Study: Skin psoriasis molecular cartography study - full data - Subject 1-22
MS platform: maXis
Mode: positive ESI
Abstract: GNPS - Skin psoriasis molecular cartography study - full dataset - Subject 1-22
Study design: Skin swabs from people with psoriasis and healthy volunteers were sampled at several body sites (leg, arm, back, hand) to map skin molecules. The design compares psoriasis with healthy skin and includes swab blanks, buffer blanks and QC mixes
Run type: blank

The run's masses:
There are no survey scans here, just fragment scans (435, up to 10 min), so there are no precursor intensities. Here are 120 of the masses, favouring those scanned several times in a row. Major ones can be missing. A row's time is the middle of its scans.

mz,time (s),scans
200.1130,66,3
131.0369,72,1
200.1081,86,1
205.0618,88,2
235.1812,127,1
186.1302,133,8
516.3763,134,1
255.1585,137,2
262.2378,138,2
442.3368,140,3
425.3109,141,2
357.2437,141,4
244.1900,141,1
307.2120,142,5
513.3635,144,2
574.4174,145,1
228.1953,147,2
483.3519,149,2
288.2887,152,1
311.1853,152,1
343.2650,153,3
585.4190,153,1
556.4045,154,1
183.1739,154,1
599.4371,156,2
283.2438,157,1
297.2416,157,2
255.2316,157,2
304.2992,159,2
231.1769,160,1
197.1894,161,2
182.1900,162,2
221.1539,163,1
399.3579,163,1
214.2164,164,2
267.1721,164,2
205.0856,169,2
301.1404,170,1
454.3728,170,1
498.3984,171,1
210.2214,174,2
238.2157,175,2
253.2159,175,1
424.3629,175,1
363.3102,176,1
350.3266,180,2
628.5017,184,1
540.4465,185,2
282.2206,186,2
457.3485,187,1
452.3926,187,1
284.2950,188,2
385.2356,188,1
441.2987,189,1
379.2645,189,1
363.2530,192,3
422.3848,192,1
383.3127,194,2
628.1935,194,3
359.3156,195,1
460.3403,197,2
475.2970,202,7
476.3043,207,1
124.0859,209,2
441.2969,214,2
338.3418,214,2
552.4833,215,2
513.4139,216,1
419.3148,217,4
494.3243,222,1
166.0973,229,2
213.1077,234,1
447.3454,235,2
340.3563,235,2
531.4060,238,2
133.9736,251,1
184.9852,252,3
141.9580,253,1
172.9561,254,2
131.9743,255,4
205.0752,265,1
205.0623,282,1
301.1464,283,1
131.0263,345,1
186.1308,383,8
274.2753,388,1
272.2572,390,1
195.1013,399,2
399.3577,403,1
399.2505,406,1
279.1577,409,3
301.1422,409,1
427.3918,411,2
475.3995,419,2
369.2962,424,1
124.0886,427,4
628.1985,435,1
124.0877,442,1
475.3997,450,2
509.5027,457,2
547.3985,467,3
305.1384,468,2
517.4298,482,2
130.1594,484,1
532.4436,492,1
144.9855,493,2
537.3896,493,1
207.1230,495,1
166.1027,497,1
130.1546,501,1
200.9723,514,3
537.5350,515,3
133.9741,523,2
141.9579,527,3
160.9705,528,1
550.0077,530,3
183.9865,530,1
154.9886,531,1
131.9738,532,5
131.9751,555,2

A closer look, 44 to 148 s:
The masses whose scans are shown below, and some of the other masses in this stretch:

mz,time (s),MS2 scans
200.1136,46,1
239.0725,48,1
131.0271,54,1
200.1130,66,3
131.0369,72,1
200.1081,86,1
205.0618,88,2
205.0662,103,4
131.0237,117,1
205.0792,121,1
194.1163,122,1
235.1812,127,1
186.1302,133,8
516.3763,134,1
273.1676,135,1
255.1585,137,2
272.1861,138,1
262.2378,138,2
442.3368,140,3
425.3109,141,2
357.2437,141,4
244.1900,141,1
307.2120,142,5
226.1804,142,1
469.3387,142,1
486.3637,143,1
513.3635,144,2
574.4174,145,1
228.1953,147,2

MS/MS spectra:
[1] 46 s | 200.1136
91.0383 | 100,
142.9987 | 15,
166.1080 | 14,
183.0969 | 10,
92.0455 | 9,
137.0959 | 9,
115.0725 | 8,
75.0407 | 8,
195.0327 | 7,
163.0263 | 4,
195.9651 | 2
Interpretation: Ion formula probably C6H18NO6+. This scan alone may not settle the call. (p = 0.70).
Peak formulas, by exact mass: 91.0383 C3H7O3+

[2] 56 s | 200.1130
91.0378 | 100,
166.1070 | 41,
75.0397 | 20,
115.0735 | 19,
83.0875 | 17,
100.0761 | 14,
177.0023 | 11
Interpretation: Ion formula probably C6H18NO6+. (p = 0.74).
Peak formulas, by exact mass: 91.0378 C3H7O3+

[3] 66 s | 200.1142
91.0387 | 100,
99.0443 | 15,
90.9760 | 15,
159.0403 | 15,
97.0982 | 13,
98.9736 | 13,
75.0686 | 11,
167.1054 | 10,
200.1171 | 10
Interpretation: Ion formula probably C6H18NO6+. This scan alone may not settle the call. (p = 0.65).
Peak formulas, by exact mass: 99.0443 C5H7O2+; 91.0387 C3H7O3+

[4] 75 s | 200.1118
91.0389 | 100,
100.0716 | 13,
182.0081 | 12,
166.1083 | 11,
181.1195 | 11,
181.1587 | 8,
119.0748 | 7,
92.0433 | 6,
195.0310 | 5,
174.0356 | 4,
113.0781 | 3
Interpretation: Ion formula probably C6H18NO6+. (p = 0.57).
Peak formulas, by exact mass: 91.0389 C3H7O3+

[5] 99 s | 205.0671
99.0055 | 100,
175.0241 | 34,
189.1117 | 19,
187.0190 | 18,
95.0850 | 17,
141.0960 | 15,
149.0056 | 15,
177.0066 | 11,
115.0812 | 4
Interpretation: Losses from the precursor: C4H8 to 149.0056.

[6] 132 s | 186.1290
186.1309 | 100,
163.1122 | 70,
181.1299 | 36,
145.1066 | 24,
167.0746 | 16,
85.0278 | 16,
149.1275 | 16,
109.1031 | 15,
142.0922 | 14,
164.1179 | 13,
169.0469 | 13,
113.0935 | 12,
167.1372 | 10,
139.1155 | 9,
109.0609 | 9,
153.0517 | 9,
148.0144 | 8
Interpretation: No confident match or formula.

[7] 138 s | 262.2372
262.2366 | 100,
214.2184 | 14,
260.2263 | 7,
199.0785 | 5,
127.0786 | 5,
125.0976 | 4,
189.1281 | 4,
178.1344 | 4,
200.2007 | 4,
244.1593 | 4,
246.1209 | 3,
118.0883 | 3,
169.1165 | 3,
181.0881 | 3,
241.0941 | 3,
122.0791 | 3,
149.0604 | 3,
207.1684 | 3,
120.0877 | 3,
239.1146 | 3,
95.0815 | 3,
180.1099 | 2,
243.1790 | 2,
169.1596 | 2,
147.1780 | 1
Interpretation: Ion formula probably C14H32NO3+.

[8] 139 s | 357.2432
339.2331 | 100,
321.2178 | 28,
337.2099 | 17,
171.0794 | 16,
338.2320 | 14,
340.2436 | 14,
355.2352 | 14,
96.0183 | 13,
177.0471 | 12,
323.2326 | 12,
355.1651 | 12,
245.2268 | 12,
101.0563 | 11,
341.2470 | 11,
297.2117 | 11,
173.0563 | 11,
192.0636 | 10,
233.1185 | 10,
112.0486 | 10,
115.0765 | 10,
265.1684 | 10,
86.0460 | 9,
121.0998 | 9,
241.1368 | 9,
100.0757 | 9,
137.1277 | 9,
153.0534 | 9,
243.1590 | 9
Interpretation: Ion formula probably C23H33O3+.

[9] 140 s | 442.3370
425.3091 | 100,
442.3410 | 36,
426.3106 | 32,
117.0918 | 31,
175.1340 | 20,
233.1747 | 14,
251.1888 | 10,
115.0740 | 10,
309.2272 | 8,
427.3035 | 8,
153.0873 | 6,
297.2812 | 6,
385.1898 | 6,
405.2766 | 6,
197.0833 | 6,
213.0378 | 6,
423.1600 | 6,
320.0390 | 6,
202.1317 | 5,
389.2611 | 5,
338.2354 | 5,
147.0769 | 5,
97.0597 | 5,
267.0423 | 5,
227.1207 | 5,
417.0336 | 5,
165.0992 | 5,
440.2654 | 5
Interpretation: Tentatively PPG (7), CC(O)COC(C)COC(C)COC(C)COC(C)COC(C)COC(C)CO or a related isomer (C21H44O8, [M+NH4]+). (p = 0.54). Likely class: Organooxygen compounds. This scan alone may not settle the call.
Possible structures for C21H44O8 [M+NH4]+ (probability): PPG (7), CC(O)COC(C)COC(C)COC(C)COC(C)COC(C)COC(C)CO 21%; OCCCOCCCOCCCOCCCOCCCOCCCOCCCO 9%; CC(O)COCC(C)OCC(C)OCC(C)OCC(C)OCC(C)OCC(C)O 4%; none of these 66%
Peak formulas, by exact mass: 442.3410 precursor; 425.3091 C21H45O8+; 309.2272 C15H33O6+; 233.1747 C12H25O4+; 175.1340 C9H19O3+; 117.0918 C6H13O2+

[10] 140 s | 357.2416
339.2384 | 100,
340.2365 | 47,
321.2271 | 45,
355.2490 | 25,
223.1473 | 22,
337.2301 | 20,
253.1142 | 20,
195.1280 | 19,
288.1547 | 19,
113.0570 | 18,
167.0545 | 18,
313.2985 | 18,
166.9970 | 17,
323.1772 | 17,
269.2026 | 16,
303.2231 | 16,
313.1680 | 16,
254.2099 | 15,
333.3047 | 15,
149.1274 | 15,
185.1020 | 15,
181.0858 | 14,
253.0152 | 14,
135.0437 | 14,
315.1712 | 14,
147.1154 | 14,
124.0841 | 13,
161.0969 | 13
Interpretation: Ion formula probably C23H33O3+.

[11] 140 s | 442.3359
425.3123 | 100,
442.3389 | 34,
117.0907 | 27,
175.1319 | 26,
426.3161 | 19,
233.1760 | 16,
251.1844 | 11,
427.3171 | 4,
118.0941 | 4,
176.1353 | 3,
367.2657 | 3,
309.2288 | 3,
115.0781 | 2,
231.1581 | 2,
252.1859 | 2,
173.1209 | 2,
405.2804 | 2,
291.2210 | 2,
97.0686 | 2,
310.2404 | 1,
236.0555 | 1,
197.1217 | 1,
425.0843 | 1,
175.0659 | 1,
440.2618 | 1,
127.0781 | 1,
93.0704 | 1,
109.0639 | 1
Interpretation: Tentatively PPG (7), CC(O)COC(C)COC(C)COC(C)COC(C)COC(C)COC(C)CO or a related isomer (C21H44O8, [M+NH4]+). (p = 0.58).
Possible structures for C21H44O8 [M+NH4]+ (probability): PPG (7), CC(O)COC(C)COC(C)COC(C)COC(C)COC(C)COC(C)CO 12%; OCCCOCCCOCCCOCCCOCCCOCCCOCCCO 10%; CC(O)COCC(C)OCC(C)OCC(C)OCC(C)OCC(C)OCC(C)O 5%; none of these 73%
Peak formulas, by exact mass: 442.3389 precursor; 425.3123 C21H45O8+; 251.1844 C12H27O5+; 233.1760 C12H25O4+; 175.1319 C9H19O3+; 117.0907 C6H13O2+

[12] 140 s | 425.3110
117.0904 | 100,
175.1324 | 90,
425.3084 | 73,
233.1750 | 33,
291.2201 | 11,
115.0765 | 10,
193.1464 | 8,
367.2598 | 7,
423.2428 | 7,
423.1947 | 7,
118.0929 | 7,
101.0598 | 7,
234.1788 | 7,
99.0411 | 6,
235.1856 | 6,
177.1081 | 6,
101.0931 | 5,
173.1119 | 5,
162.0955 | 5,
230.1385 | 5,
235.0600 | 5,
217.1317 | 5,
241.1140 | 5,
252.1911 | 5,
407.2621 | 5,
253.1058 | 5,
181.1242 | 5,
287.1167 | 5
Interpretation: Elutes with scan 9, and the two masses fit one molecule, C21H44O8, as [M+NH4]+ there and [M+H]+ here. [M+H]+ of C21H44O8, probably PPG (7), CC(O)COC(C)COC(C)COC(C)COC(C)COC(C)COC(C)CO. (p = 0.82). Likely class: Organooxygen compounds.
Possible structures for C21H44O8 [M+H]+ (probability): PPG (7), CC(O)COC(C)COC(C)COC(C)COC(C)COC(C)COC(C)CO 82%; CC(O)COCC(C)OCC(C)OCC(C)OCC(C)OCC(C)OCC(C)O 8%; none of these 10%
Peak formulas, by exact mass: 425.3084 precursor; 233.1750 C12H25O4+; 175.1324 C9H19O3+; 117.0904 C6H13O2+; 115.0765 C6H11O2+; 101.0598 C5H9O2+

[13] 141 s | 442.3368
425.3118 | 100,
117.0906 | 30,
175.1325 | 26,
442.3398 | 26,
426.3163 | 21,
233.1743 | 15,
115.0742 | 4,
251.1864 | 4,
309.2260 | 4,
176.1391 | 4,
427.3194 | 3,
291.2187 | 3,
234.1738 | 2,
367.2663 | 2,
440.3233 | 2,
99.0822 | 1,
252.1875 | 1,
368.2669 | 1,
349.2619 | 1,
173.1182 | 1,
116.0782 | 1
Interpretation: Comes out with scan 12, and the two masses fit one molecule, C21H44O8, as [M+H]+ there and [M+NH4]+ here. Tentatively PPG (7), CC(O)COC(C)COC(C)COC(C)COC(C)COC(C)COC(C)CO or a related isomer (C21H44O8, [M+NH4]+). (p = 0.58). Likely class: Organooxygen compounds.
Possible structures for C21H44O8 [M+NH4]+ (probability): PPG (7), CC(O)COC(C)COC(C)COC(C)COC(C)COC(C)COC(C)CO 12%; OCCCOCCCOCCCOCCCOCCCOCCCOCCCO 10%; CC(O)COCC(C)OCC(C)OCC(C)OCC(C)OCC(C)OCC(C)O 5%; none of these 73%
Peak formulas, by exact mass: 442.3398 precursor; 425.3118 C21H45O8+; 251.1864 C12H27O5+; 233.1743 C12H25O4+; 175.1325 C9H19O3+; 117.0906 C6H13O2+; 115.0742 C6H11O2+

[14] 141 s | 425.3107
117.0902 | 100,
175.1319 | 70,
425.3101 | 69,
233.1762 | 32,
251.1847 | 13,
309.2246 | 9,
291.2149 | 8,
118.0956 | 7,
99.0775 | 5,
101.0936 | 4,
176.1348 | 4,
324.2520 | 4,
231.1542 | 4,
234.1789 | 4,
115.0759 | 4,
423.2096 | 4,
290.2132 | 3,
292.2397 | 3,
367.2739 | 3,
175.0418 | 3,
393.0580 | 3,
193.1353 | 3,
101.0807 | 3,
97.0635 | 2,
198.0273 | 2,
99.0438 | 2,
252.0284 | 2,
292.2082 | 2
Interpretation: Appears at about the same time as scan 9, and together they fit one molecule, C21H44O8, as [M+NH4]+ there and [M+H]+ here. [M+H]+ of C21H44O8: PPG (7), CC(O)COC(C)COC(C)COC(C)COC(C)COC(C)COC(C)CO, or an isomer much like it. (p = 0.91). Likely class: Organooxygen compounds.
Possible structures for C21H44O8 [M+H]+ (probability): PPG (7), CC(O)COC(C)COC(C)COC(C)COC(C)COC(C)COC(C)CO 33%; CC(O)COCC(C)OCC(C)OCC(C)OCC(C)OCC(C)OCC(C)O 7%; OCCCOCCCOCCCOCCCOCCCOCCCOCCCO 6%; none of these 54%
Peak formulas, by exact mass: 425.3101 precursor; 309.2246 C15H33O6+; 291.2149 C15H31O5+; 251.1847 C12H27O5+; 233.1762 C12H25O4+; 175.1319 C9H19O3+; 117.0902 C6H13O2+

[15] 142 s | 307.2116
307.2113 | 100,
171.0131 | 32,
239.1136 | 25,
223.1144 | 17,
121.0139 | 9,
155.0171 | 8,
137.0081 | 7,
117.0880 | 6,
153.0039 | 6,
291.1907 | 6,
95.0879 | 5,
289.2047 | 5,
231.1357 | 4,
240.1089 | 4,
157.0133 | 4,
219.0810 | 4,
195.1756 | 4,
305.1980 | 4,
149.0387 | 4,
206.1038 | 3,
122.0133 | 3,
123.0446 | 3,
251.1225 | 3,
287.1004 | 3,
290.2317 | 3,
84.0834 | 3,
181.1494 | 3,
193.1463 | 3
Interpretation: Not annotated.

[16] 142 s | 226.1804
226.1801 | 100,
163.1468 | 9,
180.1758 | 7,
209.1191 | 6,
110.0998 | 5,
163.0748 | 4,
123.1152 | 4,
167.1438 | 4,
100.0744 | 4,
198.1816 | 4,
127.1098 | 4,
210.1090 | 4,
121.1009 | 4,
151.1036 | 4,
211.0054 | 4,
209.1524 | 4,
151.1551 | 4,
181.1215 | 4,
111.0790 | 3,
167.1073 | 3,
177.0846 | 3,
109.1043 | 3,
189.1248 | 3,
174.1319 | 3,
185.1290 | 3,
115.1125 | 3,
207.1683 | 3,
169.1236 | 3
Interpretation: Ion formula probably C13H24NO2+.

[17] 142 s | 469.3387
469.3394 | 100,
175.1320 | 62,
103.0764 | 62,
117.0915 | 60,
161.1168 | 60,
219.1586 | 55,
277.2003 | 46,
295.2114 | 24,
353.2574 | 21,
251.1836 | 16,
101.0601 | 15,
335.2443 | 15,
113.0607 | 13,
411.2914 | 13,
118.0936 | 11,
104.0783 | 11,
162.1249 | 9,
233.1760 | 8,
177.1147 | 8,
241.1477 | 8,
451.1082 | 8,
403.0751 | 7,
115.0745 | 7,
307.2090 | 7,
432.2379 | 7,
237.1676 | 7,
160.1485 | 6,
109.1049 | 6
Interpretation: Ion formula probably C23H49O9+. (p = 0.59).
Possible structures for C23H48O9 [M+H]+ (probability): CCOCC(O)COC(C)COC(C)COC(C)COC(C)COC(C)COC(C)CO 32%; none of these 68%
Peak formulas, by exact mass: 469.3394 precursor; 335.2443 C17H35O6+; 307.2090 C15H31O6+; 295.2114 C14H31O6+; 277.2003 C14H29O5+; 251.1836 C12H27O5+; 237.1676 C11H25O5+; 233.1760 C12H25O4+; 219.1586 C11H23O4+; 175.1320 C9H19O3+; 161.1168 C8H17O3+; 117.0915 C6H13O2+; 115.0745 C6H11O2+; 113.0607 C6H9O2+; 103.0764 C5H11O2+; 101.0601 C5H9O2+

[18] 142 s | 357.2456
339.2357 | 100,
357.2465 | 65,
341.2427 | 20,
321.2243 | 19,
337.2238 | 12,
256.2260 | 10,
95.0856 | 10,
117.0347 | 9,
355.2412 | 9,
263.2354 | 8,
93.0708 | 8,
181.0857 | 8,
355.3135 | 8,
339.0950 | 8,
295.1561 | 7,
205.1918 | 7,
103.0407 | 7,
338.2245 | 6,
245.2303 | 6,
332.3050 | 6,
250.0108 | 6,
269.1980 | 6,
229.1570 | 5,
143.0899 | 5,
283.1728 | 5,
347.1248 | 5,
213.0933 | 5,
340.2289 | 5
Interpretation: Losses from the precursor: H2O to 339.2357, 2 H2O to 321.2243. By mass alone: 95.0856 C7H11+, 93.0708 C7H9+. Formula candidates: C20H37O3S+ 0.44.

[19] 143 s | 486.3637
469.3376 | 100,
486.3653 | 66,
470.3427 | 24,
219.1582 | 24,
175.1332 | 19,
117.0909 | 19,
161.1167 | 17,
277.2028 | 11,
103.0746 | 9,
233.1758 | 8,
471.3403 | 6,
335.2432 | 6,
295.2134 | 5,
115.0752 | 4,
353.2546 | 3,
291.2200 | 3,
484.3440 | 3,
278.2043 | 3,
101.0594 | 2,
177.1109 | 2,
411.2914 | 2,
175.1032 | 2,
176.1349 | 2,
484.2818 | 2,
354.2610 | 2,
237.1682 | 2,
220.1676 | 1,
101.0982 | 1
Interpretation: Losses from the precursor: NH3 to 469.3376. Formula candidates: C27H52NO4S+ 0.15.

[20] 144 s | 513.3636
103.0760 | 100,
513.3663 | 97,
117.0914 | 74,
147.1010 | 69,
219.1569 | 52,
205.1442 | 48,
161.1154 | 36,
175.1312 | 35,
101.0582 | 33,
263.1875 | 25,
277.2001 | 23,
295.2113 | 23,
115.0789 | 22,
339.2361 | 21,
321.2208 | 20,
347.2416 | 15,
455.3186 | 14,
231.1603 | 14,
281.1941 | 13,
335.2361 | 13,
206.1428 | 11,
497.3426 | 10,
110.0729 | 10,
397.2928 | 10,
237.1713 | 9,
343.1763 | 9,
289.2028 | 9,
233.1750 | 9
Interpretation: Ion formula probably C25H53O10+. (p = 0.61).
Possible structures for C25H52O10 [M+H]+ (probability): CCOCCOCC(O)COC(C)COC(C)COC(C)COC(C)COC(C)COC(C)CO 19%; COCC(O)COC(C)COC(C)COC(C)COC(C)COC(C)COC(C)COC(C)CO 10%; COCCOCCOCCOCCOCCOCCOCCOCCOCCOCCC(C)(C)C 4%; none of these 67%
Peak formulas, by exact mass: 513.3663 precursor; 455.3186 C22H47O9+; 397.2928 C23H41O5+; 339.2361 C16H35O7+; 295.2113 C14H31O6+; 281.1941 C13H29O6+; 277.2001 C14H29O5+; 233.1750 C12H25O4+; 231.1603 C12H23O4+; 205.1442 C10H21O4+; 147.1010 C7H15O3+; 117.0914 C6H13O2+; 103.0760 C5H11O2+

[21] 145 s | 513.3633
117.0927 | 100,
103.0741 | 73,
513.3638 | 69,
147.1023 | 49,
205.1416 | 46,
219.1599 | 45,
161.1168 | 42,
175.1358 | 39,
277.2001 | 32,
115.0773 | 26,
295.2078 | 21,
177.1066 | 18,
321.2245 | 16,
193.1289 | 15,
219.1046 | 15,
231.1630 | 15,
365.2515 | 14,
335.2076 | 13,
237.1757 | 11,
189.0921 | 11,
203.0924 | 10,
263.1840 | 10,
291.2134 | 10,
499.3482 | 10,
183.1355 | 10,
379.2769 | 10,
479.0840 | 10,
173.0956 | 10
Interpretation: Ion formula probably C25H53O10+.

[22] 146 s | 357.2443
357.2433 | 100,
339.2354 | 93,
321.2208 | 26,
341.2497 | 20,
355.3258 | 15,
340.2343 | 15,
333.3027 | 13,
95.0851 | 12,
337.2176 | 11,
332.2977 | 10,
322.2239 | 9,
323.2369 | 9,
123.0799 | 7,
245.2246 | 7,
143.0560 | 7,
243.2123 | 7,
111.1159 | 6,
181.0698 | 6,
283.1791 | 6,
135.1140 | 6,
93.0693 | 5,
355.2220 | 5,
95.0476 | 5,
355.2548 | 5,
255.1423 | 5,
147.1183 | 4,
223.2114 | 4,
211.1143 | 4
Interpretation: Ion formula probably C23H33O3+. This scan alone may not settle the call.

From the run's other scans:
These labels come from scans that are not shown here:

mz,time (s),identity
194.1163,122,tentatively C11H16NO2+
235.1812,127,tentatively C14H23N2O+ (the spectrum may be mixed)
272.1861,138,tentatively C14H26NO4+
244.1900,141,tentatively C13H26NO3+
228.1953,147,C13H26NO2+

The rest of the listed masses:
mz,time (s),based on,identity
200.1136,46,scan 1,tentatively C6H18NO6+
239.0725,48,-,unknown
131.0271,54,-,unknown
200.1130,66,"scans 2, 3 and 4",tentatively C6H18NO6+
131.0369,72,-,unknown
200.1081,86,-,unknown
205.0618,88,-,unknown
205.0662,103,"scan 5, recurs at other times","unknown (perhaps background, or a peak's tail)"
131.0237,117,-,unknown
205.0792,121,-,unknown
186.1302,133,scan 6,unknown
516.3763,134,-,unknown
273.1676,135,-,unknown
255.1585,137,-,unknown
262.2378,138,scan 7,tentatively C14H32NO3+
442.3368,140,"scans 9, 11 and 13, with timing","probably [M+NH4]+ of the molecule that gives 425.3109 (likely PPG (7)), usually a lab contaminant"
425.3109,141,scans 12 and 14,"likely PPG (7), C21H44O8 [M+H]+, usually a lab contaminant"
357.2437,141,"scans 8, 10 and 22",tentatively C23H33O3+
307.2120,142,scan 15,unknown
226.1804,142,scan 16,tentatively C13H24NO2+
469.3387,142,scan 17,tentatively C23H49O9+
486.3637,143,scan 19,unknown
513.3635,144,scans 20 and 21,tentatively C25H53O10+
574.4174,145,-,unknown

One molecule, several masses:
- At 141 s, 2 masses probably come from one molecule, likely PPG (7) (C21H44O8), usually a lab contaminant: 425.3109 [M+H]+ and 442.3368 [M+NH4]+.